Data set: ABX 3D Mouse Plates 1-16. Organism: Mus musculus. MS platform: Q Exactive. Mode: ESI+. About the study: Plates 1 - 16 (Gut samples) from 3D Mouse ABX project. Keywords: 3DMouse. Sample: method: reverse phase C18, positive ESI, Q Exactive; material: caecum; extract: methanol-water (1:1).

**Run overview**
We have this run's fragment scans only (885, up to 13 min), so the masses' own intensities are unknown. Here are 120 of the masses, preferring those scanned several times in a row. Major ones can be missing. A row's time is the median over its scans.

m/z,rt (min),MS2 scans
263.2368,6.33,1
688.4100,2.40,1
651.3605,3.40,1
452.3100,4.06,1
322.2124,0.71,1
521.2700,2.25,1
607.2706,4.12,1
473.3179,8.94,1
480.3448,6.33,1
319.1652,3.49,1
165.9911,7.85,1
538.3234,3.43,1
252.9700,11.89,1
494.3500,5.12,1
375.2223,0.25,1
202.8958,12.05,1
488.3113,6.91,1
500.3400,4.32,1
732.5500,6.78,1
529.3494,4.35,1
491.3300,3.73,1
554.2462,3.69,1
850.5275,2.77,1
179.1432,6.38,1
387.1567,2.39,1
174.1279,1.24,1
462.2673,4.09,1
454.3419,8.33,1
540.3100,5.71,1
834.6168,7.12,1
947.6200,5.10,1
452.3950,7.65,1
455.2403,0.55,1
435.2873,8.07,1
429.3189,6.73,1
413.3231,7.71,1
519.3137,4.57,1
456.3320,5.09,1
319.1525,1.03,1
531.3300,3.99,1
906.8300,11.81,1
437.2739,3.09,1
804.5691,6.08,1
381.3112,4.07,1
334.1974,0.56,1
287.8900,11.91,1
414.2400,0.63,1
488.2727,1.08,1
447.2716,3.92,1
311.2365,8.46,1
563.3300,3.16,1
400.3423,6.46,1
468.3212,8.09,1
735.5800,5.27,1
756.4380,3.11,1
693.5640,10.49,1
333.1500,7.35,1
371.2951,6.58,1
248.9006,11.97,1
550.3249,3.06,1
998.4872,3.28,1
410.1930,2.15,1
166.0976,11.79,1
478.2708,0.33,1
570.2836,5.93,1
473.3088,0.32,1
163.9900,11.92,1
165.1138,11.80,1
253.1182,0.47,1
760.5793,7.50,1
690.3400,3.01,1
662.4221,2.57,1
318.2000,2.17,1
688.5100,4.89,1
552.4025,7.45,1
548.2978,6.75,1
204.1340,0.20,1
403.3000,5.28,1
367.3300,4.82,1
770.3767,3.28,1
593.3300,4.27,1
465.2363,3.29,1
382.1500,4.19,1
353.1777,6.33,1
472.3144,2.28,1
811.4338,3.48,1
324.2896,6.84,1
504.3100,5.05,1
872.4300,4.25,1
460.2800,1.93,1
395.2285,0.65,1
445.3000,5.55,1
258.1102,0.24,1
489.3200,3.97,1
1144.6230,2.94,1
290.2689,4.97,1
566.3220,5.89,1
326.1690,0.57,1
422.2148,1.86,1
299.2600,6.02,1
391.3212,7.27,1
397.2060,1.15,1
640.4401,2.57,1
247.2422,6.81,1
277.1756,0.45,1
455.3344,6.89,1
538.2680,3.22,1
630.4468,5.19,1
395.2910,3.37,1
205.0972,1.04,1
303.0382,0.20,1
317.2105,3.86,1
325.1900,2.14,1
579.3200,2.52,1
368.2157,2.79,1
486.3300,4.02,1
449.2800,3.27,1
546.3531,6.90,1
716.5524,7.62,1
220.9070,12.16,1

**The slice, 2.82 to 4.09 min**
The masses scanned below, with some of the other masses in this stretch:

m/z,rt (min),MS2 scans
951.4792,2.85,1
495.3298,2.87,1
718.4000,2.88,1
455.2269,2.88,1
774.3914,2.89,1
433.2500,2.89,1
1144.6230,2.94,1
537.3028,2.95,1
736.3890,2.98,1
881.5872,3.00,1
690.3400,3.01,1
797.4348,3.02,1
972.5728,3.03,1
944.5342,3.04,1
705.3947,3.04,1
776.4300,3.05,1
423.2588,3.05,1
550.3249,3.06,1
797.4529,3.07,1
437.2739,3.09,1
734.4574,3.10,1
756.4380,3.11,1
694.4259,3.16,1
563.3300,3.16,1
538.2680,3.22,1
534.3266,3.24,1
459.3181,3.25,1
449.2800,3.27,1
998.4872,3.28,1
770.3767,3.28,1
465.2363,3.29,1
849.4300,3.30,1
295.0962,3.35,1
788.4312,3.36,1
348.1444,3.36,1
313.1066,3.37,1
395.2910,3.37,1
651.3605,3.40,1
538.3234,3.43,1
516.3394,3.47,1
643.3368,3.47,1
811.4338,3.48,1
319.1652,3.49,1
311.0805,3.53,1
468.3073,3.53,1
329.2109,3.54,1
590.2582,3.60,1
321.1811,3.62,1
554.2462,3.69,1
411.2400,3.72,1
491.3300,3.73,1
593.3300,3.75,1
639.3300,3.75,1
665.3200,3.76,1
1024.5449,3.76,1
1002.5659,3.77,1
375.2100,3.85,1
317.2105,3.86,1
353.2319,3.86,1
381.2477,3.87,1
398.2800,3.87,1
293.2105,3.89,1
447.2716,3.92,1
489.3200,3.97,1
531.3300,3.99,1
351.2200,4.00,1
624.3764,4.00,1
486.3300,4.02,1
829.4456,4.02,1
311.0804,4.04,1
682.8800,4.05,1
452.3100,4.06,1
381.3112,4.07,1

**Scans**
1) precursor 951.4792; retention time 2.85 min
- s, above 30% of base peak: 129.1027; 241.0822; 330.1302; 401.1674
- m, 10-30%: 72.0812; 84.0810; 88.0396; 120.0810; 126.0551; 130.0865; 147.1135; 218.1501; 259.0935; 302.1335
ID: Fragments with one fitting formula: 129.1027 C6H13N2O+, 126.0551 C6H8NO2+, 120.0810 C8H10N+, 88.0396 C3H6NO2+, 72.0812 C4H10N+. Possible markers: 120.0810 (phenylalanine immonium).

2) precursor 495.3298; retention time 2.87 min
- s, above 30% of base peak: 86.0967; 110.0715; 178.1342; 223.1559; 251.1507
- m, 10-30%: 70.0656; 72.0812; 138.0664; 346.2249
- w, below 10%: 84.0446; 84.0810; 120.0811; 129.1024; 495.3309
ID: C24H43N6O5+; most likely C24H42N6O5 as [M+H]+. No structure assigned.

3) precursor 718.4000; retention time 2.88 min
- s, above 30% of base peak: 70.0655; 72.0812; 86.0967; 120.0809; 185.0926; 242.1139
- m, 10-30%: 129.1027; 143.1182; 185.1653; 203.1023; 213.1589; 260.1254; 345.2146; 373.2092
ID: Tentative composition C31H56N7O12+.

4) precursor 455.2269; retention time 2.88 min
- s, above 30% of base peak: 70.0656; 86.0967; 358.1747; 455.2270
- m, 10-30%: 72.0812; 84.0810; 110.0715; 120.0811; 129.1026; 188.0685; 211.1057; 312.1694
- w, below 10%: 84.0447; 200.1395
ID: C22H32N4NaO5+; most likely C22H32N4O5 as [M+Na]+. No structure assigned.

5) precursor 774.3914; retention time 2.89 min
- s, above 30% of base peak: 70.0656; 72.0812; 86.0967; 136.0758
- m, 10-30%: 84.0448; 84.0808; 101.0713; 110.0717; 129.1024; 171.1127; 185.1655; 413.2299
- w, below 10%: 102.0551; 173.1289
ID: Fragments with one fitting formula: 136.0758 C8H10NO+, 101.0713 C4H9N2O+, 86.0967 C5H12N+, 72.0812 C4H10N+, 70.0656 C4H8N+. Possible markers: 136.0758 (tyrosine immonium), 86.0967 (leucine or isoleucine immonium), 70.0656 (proline immonium).

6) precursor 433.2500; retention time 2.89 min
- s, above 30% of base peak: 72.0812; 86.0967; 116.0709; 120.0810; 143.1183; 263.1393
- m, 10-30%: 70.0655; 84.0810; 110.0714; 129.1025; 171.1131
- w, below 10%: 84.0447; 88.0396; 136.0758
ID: Candidate ion formulas, none certain: C27H33N2O3+ 0.09. Fragments with one fitting formula: 143.1183 C7H15N2O+, 120.0810 C8H10N+, 116.0709 C5H10NO2+, 86.0967 C5H12N+, 72.0812 C4H10N+. Possible markers: 120.0810 (phenylalanine immonium), 86.0967 (leucine or isoleucine immonium).

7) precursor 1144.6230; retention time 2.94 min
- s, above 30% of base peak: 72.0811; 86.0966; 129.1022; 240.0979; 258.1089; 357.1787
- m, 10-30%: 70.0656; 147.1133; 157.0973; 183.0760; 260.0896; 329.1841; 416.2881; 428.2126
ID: C54H86N11O16+; most likely C27H41N5O8 as [2M+NH4]+. No structure assigned. This ion alone may not settle the call.

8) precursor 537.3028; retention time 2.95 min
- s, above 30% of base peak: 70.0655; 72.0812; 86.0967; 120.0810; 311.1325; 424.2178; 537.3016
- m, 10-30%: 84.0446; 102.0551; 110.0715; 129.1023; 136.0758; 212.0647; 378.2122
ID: Candidate ion formulas, none certain: C25H41N6O7+ 0.39. Fragments with one fitting formula: 120.0810 C8H10N+, 86.0967 C5H12N+, 84.0446 C4H6NO+, 72.0812 C4H10N+, 70.0655 C4H8N+. Possible markers: 120.0810 (phenylalanine immonium), 86.0967 (leucine or isoleucine immonium), 84.0446 (glutamate or glutamine fragment).

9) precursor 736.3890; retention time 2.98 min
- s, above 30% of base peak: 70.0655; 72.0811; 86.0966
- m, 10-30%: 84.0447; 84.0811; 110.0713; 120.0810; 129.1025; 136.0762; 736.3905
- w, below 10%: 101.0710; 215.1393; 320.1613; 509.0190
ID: Fragments with one fitting formula: 129.1025 C6H13N2O+, 110.0713 C5H8N3+, 86.0966 C5H12N+, 72.0811 C4H10N+, 70.0655 C4H8N+. Possible markers: 110.0713 (histidine immonium), 86.0966 (leucine or isoleucine immonium), 70.0655 (proline immonium).

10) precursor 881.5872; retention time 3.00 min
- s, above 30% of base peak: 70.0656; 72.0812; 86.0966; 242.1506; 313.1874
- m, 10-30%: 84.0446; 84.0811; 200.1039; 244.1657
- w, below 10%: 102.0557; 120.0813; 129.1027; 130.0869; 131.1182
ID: Fragments with one fitting formula: 86.0966 C5H12N+, 84.0811 C5H10N+, 84.0446 C4H6NO+, 72.0812 C4H10N+, 70.0656 C4H8N+. Possible markers: 86.0966 (leucine or isoleucine immonium), 70.0656 (proline immonium).

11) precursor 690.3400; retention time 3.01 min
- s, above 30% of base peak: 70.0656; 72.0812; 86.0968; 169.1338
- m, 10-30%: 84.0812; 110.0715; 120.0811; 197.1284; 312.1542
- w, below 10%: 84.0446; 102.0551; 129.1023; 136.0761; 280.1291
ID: Fragments with one fitting formula: 169.1338 C9H17N2O+, 86.0968 C5H12N+, 84.0812 C5H10N+, 72.0812 C4H10N+, 70.0656 C4H8N+. Possible markers: 86.0968 (leucine or isoleucine immonium), 70.0656 (proline immonium).

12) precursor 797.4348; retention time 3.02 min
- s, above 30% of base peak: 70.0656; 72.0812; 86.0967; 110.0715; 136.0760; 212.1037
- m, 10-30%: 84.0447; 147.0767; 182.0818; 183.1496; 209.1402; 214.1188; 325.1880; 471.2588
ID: Fragments with one fitting formula: 136.0760 C8H10NO+, 110.0715 C5H8N3+, 86.0967 C5H12N+, 72.0812 C4H10N+, 70.0656 C4H8N+. Possible markers: 136.0760 (tyrosine immonium), 110.0715 (histidine immonium), 86.0967 (leucine or isoleucine immonium).

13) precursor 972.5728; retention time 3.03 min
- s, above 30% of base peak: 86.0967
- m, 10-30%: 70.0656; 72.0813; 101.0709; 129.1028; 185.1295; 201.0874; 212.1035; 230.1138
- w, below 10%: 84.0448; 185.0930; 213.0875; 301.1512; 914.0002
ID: Fragments with one fitting formula: 129.1028 C6H13N2O+, 101.0709 C4H9N2O+, 86.0967 C5H12N+, 72.0813 C4H10N+, 70.0656 C4H8N+. Possible markers: 86.0967 (leucine or isoleucine immonium), 70.0656 (proline immonium).

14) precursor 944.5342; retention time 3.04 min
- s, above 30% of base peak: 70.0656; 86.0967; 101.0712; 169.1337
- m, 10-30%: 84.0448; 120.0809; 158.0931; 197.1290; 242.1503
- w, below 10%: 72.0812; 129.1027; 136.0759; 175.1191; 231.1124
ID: Tentative composition C43H70N13O11+.

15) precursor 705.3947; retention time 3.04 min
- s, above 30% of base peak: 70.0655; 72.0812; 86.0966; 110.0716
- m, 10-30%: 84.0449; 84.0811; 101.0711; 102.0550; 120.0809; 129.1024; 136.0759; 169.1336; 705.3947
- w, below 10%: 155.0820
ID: Fragments with one fitting formula: 129.1024 C6H13N2O+, 110.0716 C5H8N3+, 86.0966 C5H12N+, 72.0812 C4H10N+, 70.0655 C4H8N+. Possible markers: 110.0716 (histidine immonium), 86.0966 (leucine or isoleucine immonium), 70.0655 (proline immonium).

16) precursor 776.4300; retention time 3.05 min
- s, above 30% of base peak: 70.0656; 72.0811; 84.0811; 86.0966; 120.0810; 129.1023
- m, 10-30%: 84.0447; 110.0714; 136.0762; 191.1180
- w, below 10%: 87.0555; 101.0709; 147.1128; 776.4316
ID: Fragments with one fitting formula: 120.0810 C8H10N+, 86.0966 C5H12N+, 84.0811 C5H10N+, 72.0811 C4H10N+, 70.0656 C4H8N+. Possible markers: 120.0810 (phenylalanine immonium), 86.0966 (leucine or isoleucine immonium), 84.0811 (lysine or pipecolate immonium).

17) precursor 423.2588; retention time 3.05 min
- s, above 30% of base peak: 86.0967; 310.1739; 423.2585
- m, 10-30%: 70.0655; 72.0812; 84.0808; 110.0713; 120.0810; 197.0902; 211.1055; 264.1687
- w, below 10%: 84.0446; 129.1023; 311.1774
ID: Tentative composition C19H36N4NaO5+.

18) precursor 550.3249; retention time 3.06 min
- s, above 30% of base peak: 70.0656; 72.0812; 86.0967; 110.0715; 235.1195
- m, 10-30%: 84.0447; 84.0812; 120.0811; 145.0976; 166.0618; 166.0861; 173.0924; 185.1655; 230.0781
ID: C27H44N5O7+; most likely C27H43N5O7 as [M+H]+. No structure assigned.

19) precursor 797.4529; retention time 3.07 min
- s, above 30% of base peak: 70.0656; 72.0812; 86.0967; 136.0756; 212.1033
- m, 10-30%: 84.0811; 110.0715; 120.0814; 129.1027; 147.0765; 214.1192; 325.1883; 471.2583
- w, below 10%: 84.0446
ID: C35H61N10O11+; most likely C35H60N10O11 as [M+H]+. No structure assigned.

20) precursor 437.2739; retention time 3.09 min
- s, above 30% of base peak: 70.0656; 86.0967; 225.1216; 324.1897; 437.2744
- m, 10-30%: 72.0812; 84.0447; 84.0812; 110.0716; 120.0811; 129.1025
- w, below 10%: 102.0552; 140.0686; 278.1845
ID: C20H38N4NaO5+; most likely C20H38N4O5 as [M+Na]+. No structure assigned.

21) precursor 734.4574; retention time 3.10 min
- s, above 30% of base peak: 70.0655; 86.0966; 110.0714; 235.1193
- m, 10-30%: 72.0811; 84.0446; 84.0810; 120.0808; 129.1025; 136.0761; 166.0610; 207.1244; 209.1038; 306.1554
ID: C35H60N9O8+; most likely C35H59N9O8 as [M+H]+. No structure assigned. This scan alone may not settle the call.

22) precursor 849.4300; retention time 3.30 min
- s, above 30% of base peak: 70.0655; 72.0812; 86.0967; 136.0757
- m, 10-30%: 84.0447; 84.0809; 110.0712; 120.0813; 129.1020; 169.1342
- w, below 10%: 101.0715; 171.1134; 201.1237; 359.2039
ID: Fragments with one fitting formula: 120.0813 C8H10N+, 86.0967 C5H12N+, 84.0809 C5H10N+, 72.0812 C4H10N+, 70.0655 C4H8N+. Possible markers: 120.0813 (phenylalanine immonium), 86.0967 (leucine or isoleucine immonium), 84.0809 (lysine or pipecolate immonium).

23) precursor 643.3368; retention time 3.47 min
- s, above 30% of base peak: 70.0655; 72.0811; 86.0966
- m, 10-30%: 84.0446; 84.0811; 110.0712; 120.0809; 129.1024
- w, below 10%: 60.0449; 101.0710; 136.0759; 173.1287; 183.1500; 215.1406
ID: Fragments with one fitting formula: 120.0809 C8H10N+, 110.0712 C5H8N3+, 86.0966 C5H12N+, 72.0811 C4H10N+, 70.0655 C4H8N+. Possible markers: 120.0809 (phenylalanine immonium), 110.0712 (histidine immonium), 86.0966 (leucine or isoleucine immonium).

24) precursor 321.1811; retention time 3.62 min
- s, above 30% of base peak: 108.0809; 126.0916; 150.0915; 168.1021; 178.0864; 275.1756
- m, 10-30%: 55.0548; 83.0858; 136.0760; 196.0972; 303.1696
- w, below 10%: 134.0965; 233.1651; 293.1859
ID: C17H25N2O4+; most likely C17H24N2O4 as [M+H]+. No structure assigned.

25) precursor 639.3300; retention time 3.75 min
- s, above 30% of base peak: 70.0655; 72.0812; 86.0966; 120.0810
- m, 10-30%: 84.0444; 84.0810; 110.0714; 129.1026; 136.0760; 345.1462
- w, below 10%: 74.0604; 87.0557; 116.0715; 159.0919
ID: Fragments with one fitting formula: 120.0810 C8H10N+, 86.0966 C5H12N+, 84.0810 C5H10N+, 72.0812 C4H10N+, 70.0655 C4H8N+. Possible markers: 120.0810 (phenylalanine immonium), 86.0966 (leucine or isoleucine immonium), 84.0810 (lysine or pipecolate immonium).

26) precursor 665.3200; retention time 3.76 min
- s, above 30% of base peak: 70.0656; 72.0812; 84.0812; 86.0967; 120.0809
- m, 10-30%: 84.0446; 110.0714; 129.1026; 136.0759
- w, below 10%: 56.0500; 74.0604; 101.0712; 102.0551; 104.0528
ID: Fragments with one fitting formula: 120.0809 C8H10N+, 86.0967 C5H12N+, 84.0812 C5H10N+, 72.0812 C4H10N+, 70.0656 C4H8N+. Possible markers: 120.0809 (phenylalanine immonium), 86.0967 (leucine or isoleucine immonium), 84.0812 (lysine or pipecolate immonium).

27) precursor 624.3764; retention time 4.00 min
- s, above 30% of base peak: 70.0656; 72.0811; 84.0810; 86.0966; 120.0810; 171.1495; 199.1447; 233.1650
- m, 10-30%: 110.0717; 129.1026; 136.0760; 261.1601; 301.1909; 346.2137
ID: C34H50N5O6+; most likely C34H49N5O6 as [M+H]+. No structure assigned. Class: Carboxylic acids and derivatives.
Chance of each structure for C34H49N5O6 [M+H]+:
- CCC(C)C(NC(=O)C(Cc1ccccc1)NC(=O)C(NC(=O)C(N)C(C)C)C(C)C)C(=O)NC(Cc1ccccc1)C(=O)O (in silico) 18%
- other 82%

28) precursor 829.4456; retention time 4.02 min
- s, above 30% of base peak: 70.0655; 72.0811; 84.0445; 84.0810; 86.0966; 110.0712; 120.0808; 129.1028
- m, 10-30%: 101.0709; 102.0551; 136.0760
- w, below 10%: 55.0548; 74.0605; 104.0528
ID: Fragments with one fitting formula: 120.0808 C8H10N+, 86.0966 C5H12N+, 84.0810 C5H10N+, 72.0811 C4H10N+, 70.0655 C4H8N+. Possible markers: 120.0808 (phenylalanine immonium), 86.0966 (leucine or isoleucine immonium), 84.0810 (lysine or pipecolate immonium).

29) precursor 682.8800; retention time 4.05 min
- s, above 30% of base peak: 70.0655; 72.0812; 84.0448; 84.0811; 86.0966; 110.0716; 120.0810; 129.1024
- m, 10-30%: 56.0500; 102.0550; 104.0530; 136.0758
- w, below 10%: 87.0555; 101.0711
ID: Fragments with one fitting formula: 129.1024 C6H13N2O+, 86.0966 C5H12N+, 84.0811 C5H10N+, 72.0812 C4H10N+, 70.0655 C4H8N+. Possible markers: 86.0966 (leucine or isoleucine immonium), 84.0811 (lysine or pipecolate immonium), 70.0655 (proline immonium).

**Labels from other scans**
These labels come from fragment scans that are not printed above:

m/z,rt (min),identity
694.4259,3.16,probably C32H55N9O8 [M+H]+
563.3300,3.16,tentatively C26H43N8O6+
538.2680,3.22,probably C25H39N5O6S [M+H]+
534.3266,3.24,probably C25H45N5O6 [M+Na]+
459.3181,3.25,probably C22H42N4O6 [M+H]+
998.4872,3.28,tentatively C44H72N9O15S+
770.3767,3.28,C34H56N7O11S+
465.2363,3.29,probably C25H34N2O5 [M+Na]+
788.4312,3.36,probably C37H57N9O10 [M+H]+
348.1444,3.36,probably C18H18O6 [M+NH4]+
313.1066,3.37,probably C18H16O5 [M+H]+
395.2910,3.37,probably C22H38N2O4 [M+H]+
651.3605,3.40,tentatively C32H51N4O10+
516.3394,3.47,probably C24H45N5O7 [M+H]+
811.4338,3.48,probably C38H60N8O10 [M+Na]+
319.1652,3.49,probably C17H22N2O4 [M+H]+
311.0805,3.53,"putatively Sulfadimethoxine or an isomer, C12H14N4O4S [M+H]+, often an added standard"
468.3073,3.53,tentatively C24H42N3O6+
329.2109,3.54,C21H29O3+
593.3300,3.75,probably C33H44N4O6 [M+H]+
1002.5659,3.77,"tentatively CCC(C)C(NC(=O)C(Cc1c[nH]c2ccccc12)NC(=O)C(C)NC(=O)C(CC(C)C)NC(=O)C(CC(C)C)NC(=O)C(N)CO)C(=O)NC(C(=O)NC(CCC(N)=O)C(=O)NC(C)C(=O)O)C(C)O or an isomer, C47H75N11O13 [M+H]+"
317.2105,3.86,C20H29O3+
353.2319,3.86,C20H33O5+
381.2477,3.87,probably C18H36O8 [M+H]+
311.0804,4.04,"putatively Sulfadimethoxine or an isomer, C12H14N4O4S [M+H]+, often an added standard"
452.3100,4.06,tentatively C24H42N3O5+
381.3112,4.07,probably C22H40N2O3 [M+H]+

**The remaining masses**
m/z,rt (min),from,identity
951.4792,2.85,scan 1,unassigned
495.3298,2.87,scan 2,probably C24H42N6O5 [M+H]+
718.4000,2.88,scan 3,tentatively C31H56N7O12+
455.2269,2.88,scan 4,probably C22H32N4O5 [M+Na]+
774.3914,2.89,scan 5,unassigned
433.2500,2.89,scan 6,unassigned
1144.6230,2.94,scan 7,probably C27H41N5O8 [2M+NH4]+
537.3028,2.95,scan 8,unassigned
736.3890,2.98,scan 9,unassigned
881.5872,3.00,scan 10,unassigned
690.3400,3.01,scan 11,unassigned
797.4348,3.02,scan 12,unassigned
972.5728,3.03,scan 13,unassigned
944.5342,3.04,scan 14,tentatively C43H70N13O11+
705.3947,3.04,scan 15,unassigned
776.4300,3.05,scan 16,unassigned
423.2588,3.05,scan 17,tentatively C19H36N4NaO5+
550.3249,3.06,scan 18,probably C27H43N5O7 [M+H]+
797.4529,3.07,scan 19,probably C35H60N10O11 [M+H]+
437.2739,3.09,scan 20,probably C20H38N4O5 [M+Na]+
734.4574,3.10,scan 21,probably C35H59N9O8 [M+H]+
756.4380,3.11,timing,probably [M+Na]+ of the molecule that gives 734.4574 (C35H59N9O8)
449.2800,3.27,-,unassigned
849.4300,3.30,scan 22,unassigned
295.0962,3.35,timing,probably [M+H-H2O]+ of the molecule that gives 313.1066 (C18H16O5)
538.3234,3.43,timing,probably [M+Na]+ of the molecule that gives 516.3394 (C24H45N5O7)
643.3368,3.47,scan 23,unassigned
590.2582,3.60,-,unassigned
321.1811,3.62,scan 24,probably C17H24N2O4 [M+H]+
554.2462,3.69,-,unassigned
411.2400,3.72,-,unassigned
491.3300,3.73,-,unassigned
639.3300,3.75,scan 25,unassigned
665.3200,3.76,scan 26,unassigned
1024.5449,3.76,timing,probably [M+Na]+ of the molecule that gives 1002.5659 (C47H75N11O13)
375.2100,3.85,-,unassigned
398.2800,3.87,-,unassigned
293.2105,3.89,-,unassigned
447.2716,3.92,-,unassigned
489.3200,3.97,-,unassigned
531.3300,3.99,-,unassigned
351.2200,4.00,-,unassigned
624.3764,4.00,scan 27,probably C34H49N5O6 [M+H]+
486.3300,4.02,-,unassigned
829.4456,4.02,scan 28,unassigned
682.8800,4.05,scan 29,unassigned

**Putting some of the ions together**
- At 3.10 min, 2 masses probably come from one molecule, C35H59N9O8: 734.4574 [M+H]+ and 756.4380 [M+Na]+.
- At 3.37 min, 2 masses probably come from one molecule, C18H16O5: 313.1066 [M+H]+ and 295.0962 [M+H-H2O]+.
- At 3.47 min, 2 masses probably come from one molecule, C24H45N5O7: 516.3394 [M+H]+ and 538.3234 [M+Na]+.
- At 3.77 min, 2 masses probably come from one molecule, tentatively CCC(C)C(NC(=O)C(Cc1c[nH]c2ccccc12)NC(=O)C(C)NC(=O)C(CC(C)C)NC(=O)C(CC(C)C)NC(=O)C(N)CO)C(=O)NC(C(=O)NC(CCC(N)=O)C(=O)NC(C)C(=O)O)C(C)O or an isomer (C47H75N11O13): 1002.5659 [M+H]+ and 1024.5449 [M+Na]+.